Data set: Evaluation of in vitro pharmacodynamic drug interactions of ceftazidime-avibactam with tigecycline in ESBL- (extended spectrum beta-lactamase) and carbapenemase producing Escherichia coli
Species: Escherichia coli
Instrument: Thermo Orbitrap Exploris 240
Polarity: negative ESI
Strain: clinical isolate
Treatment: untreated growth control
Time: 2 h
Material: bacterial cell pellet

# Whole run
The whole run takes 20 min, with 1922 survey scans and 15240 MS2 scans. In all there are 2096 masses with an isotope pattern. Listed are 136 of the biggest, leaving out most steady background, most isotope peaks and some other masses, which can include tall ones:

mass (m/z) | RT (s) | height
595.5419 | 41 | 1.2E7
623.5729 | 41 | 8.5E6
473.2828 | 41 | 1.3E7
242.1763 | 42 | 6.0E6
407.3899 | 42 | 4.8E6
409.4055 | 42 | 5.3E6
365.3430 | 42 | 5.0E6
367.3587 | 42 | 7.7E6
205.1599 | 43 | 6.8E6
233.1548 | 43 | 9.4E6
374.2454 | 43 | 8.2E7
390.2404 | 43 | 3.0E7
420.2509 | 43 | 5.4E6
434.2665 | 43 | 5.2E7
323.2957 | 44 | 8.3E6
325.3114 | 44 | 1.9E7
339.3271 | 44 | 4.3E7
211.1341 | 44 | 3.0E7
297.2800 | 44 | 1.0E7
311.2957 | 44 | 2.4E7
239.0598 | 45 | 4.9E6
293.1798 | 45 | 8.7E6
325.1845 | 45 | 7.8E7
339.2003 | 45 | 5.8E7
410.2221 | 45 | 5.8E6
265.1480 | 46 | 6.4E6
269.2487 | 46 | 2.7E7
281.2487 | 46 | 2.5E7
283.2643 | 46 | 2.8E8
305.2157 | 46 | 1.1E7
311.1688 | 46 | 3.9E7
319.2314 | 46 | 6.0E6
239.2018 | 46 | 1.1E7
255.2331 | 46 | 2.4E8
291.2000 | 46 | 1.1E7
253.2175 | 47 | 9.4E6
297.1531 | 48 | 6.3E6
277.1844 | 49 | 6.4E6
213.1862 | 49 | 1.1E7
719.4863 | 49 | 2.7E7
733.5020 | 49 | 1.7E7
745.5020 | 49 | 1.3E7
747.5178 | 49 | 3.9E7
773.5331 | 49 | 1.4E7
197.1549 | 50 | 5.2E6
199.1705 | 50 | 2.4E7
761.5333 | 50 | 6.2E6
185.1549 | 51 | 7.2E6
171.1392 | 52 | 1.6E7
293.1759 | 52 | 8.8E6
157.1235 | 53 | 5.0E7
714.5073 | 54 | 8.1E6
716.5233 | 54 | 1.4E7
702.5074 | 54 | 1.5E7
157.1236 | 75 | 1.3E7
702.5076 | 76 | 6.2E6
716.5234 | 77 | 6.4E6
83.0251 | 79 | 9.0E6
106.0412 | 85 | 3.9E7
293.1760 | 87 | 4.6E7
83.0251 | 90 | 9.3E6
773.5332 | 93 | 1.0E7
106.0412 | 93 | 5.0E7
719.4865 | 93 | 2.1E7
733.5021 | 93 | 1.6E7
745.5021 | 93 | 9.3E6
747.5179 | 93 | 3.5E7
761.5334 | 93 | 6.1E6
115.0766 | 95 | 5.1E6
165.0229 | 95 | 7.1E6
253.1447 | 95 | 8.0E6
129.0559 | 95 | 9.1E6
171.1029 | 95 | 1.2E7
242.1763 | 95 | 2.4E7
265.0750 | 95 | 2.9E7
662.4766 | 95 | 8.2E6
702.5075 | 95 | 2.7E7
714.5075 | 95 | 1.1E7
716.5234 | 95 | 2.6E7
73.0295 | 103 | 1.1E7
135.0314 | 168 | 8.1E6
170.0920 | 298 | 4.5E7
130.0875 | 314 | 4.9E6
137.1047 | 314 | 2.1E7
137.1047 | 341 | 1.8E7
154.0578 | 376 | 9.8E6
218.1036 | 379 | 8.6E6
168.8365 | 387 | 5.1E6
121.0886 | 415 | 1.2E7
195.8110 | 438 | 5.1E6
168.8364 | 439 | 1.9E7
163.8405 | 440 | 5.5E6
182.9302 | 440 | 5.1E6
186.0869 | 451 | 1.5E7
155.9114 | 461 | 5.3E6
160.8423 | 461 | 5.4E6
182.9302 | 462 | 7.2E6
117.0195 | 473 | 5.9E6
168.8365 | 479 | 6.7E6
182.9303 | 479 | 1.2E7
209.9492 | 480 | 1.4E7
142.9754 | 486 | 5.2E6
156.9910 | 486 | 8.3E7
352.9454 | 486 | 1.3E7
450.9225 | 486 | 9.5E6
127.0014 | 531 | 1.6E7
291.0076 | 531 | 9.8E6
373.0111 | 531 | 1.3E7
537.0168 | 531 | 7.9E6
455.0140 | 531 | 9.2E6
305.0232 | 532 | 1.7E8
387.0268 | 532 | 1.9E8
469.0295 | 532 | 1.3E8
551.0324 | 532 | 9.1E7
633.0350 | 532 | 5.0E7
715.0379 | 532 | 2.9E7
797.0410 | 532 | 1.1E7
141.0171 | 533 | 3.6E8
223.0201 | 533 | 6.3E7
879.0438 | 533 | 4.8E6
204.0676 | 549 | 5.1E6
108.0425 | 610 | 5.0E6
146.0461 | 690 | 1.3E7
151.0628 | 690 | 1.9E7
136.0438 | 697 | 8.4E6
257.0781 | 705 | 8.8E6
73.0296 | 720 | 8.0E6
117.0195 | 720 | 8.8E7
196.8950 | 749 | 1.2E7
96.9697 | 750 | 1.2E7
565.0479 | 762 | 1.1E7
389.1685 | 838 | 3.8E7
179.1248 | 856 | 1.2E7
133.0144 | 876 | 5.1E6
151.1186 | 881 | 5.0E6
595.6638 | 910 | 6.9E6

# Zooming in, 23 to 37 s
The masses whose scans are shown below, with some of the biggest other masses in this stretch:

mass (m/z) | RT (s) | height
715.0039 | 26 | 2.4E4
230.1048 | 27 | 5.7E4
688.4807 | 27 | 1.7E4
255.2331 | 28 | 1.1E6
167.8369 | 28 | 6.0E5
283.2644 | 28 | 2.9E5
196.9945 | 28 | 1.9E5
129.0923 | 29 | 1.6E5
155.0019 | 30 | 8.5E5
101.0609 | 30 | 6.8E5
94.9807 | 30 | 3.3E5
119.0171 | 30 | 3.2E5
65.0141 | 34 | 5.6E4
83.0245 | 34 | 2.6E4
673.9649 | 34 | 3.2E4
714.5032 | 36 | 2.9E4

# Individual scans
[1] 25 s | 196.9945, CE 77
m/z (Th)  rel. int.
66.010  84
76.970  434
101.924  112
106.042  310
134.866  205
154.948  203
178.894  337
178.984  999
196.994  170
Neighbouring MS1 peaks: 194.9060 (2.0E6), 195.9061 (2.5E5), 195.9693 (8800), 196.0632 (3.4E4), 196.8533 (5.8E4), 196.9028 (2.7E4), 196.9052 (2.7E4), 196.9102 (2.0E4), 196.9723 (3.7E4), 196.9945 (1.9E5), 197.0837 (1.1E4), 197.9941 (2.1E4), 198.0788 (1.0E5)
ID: Reads as inorganic or metal-containing ion. A better scan would help confirm this. (p = 0.78) The spectrum may be mixed.

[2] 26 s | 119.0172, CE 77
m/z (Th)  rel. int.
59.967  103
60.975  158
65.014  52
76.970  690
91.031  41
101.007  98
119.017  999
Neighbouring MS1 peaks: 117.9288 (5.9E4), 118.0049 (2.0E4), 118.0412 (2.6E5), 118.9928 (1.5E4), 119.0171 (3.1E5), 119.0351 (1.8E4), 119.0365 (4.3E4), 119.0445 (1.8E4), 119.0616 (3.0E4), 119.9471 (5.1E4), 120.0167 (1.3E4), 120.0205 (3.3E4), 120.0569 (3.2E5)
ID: Best ion formula, uncertain: C4H7O2S-. (p = 0.51). Class: Sulfonyls.
Fragment ions: 60.975: CHOS- loss of C3H6O; 76.970: CHO2S- loss of C3H6; 101.007: C4H5OS- loss of H2O; 119.017: C4H7O2S- (precursor)

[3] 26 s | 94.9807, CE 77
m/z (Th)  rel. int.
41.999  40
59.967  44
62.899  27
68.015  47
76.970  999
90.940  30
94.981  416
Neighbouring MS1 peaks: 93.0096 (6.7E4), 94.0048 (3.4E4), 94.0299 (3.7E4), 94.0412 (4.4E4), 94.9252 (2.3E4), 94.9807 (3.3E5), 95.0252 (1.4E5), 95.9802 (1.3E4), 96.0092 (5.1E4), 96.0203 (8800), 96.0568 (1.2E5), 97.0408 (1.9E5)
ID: Ion formula CH3O3S-; adduct and structure open. A better scan would help confirm this. (p = 0.90).
Structure candidates for CH4O3S [M-H]-, most likely first: 0.23 Methanesulfonic acid, CS(=O)(=O)O; 0.03 C=S(=O)(O)O; 0.74 other
Fragment ions: 76.970: CHO2S- loss of H2O; 94.981: CH3O3S- (precursor)

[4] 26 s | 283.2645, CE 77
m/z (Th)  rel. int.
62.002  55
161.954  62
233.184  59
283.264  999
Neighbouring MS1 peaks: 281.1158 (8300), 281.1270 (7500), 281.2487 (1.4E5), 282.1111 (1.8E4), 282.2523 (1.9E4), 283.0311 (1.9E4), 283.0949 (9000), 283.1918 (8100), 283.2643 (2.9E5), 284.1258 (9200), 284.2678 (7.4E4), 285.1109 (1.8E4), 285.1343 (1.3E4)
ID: Ion formula C18H35O2-; adduct and structure open.

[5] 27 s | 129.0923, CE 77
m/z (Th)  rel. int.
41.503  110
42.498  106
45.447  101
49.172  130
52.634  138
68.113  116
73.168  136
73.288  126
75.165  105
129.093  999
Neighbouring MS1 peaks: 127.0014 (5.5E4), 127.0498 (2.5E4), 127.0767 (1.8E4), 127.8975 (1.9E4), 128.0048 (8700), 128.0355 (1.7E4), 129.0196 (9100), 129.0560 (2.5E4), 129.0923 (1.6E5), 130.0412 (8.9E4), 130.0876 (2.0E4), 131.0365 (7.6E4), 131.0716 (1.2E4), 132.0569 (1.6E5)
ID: Ion formula C7H13O2-; adduct and structure open. A better scan would help confirm this. Much of the strong signal is not assigned to this ion.

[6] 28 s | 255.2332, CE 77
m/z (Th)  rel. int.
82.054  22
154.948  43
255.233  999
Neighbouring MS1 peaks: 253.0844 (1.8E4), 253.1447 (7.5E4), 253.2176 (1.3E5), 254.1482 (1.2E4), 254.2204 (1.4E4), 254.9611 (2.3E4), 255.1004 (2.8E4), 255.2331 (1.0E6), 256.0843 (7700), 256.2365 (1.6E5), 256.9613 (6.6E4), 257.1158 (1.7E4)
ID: Ion formula C16H31O2-; adduct and structure open. A better scan would help confirm this.

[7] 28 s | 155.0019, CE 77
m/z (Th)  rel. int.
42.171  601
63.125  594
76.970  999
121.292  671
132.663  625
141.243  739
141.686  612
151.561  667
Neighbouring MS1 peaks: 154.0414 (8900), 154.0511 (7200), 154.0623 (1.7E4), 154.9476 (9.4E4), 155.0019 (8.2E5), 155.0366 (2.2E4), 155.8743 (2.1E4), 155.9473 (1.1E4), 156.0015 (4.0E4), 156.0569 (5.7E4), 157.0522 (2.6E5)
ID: Best ion formula, uncertain: C3H7O5S-. A better scan would help confirm this.

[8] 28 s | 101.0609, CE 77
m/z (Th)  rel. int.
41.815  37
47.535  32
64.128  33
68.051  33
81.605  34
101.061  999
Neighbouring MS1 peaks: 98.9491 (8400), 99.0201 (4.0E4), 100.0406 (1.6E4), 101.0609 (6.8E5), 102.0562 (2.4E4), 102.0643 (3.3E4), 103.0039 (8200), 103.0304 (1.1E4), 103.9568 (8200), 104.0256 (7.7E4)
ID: Ion formula C5H9O2-; adduct and structure open. A better scan would help confirm this.

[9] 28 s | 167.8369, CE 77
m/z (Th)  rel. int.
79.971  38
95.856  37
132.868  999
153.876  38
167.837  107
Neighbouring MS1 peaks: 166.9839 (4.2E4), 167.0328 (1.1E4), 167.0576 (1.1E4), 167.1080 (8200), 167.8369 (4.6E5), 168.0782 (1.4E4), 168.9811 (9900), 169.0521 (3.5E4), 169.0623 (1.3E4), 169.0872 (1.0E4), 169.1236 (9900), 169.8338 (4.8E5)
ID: Reads as inorganic or metal-containing ion. (p = 0.65)

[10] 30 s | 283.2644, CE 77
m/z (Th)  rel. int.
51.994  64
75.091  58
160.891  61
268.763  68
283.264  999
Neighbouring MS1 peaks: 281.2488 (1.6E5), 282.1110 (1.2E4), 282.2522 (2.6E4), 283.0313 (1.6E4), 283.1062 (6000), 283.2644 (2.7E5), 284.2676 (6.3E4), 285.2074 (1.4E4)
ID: Best ion formula, uncertain: C18H35O2-.

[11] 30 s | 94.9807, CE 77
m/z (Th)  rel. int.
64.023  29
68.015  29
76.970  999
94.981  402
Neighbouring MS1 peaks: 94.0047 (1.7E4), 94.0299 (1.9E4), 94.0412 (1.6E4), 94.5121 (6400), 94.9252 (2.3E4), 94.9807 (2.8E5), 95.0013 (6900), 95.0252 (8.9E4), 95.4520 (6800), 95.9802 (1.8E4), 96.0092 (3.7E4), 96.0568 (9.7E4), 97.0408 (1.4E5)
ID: Ion formula CH3O3S-; adduct and structure open. (p = 0.92).
Structure candidates for CH4O3S [M-H]-, most likely first: 0.28 Methanesulfonic acid, CS(=O)(=O)O; 0.04 C=S(=O)(O)O; 0.68 other
Fragment ions: 76.970: CHO2S- loss of H2O; 94.981: CH3O3S- (precursor)

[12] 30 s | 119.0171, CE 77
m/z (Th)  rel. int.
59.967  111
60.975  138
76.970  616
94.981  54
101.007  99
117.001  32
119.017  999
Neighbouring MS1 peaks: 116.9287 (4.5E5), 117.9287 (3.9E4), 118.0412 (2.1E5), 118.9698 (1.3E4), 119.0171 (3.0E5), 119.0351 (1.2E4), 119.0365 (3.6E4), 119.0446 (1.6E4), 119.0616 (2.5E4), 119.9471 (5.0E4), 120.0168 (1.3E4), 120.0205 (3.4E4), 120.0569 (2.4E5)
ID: Best ion formula, uncertain: C4H7O2S-. (p = 0.51). Class: Sulfonyls.
Fragment ions: 60.975: CHOS- loss of C3H6O; 76.970: CHO2S- loss of C3H6; 101.007: C4H5OS- loss of H2O; 119.017: C4H7O2S- (precursor)

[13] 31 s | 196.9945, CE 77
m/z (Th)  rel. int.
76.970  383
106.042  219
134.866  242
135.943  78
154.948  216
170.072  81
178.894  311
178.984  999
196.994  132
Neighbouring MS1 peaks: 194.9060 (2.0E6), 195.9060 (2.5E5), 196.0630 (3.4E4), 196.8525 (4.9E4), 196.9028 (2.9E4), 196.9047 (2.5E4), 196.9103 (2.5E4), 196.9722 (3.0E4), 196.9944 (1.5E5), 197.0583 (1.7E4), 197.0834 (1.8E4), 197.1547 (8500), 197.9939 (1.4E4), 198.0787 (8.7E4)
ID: Reads as inorganic or metal-containing ion. A better scan would help confirm this. (p = 0.78) The spectrum may be mixed.

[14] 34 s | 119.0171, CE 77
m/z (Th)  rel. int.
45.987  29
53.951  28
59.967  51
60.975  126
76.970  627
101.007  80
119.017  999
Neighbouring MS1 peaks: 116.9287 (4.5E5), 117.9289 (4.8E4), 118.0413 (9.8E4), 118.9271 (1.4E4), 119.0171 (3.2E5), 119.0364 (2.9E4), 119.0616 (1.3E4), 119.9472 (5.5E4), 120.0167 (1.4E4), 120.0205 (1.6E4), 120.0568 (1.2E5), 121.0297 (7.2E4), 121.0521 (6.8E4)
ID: Best ion formula, uncertain: C4H7O2S-. (p = 0.51). Class: Sulfonyls.
Fragment ions: 60.975: CHOS- loss of C3H6O; 76.970: CHO2S- loss of C3H6; 101.007: C4H5OS- loss of H2O; 119.017: C4H7O2S- (precursor)

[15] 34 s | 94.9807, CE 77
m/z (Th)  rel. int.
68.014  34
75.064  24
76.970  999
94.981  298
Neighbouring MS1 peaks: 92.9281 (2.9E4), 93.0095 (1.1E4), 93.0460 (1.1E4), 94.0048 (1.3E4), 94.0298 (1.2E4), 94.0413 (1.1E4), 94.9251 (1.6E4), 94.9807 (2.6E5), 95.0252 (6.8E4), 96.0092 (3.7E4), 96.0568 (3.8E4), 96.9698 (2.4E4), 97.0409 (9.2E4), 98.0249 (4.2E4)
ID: Ion formula CH3O3S-; adduct and structure open. (p = 0.92).
Structure candidates for CH4O3S [M-H]-, most likely first: 0.28 Methanesulfonic acid, CS(=O)(=O)O; 0.04 C=S(=O)(O)O; 0.68 other
Fragment ions: 76.970: CHO2S- loss of H2O; 94.981: CH3O3S- (precursor)

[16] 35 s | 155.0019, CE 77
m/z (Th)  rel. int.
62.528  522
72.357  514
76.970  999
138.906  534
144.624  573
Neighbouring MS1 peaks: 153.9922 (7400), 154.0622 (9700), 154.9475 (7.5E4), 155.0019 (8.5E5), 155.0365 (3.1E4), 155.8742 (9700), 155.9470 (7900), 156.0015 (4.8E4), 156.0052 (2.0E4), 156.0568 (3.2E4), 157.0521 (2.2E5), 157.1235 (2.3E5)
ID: Best ion formula, uncertain: C3H7O5S-. A better scan would help confirm this.

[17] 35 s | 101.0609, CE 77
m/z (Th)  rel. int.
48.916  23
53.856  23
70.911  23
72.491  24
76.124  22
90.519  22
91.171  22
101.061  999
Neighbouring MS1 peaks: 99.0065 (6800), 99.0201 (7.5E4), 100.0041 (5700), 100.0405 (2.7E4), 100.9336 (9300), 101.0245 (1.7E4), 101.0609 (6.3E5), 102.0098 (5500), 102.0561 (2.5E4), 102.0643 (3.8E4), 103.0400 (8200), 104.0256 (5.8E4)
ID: Ion formula C5H9O2-; adduct and structure open. A better scan would help confirm this.

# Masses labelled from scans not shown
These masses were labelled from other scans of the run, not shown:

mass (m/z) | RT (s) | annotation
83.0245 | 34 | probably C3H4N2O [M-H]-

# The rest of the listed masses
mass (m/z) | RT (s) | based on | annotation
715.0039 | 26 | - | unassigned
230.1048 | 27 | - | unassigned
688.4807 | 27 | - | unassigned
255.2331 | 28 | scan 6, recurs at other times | probably C16H31O2- (perhaps background, or a peak's tail)
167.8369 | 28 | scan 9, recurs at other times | probably an inorganic or metal-containing ion (perhaps background, or a peak's tail)
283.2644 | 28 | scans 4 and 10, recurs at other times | probably C18H35O2- (perhaps background, or a peak's tail)
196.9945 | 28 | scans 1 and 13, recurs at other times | probably an inorganic or metal-containing ion (perhaps background, or a peak's tail)
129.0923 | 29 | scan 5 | probably C7H13O2- (the spectrum may be mixed)
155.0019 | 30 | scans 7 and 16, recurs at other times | tentatively C3H7O5S- (perhaps background, or a peak's tail)
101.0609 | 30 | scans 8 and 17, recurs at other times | probably C5H9O2- (perhaps background, or a peak's tail)
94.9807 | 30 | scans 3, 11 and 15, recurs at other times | probably CH3O3S- (perhaps background, or a peak's tail)
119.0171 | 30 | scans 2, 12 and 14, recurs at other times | tentatively C4H7O2S- (perhaps background, or a peak's tail)
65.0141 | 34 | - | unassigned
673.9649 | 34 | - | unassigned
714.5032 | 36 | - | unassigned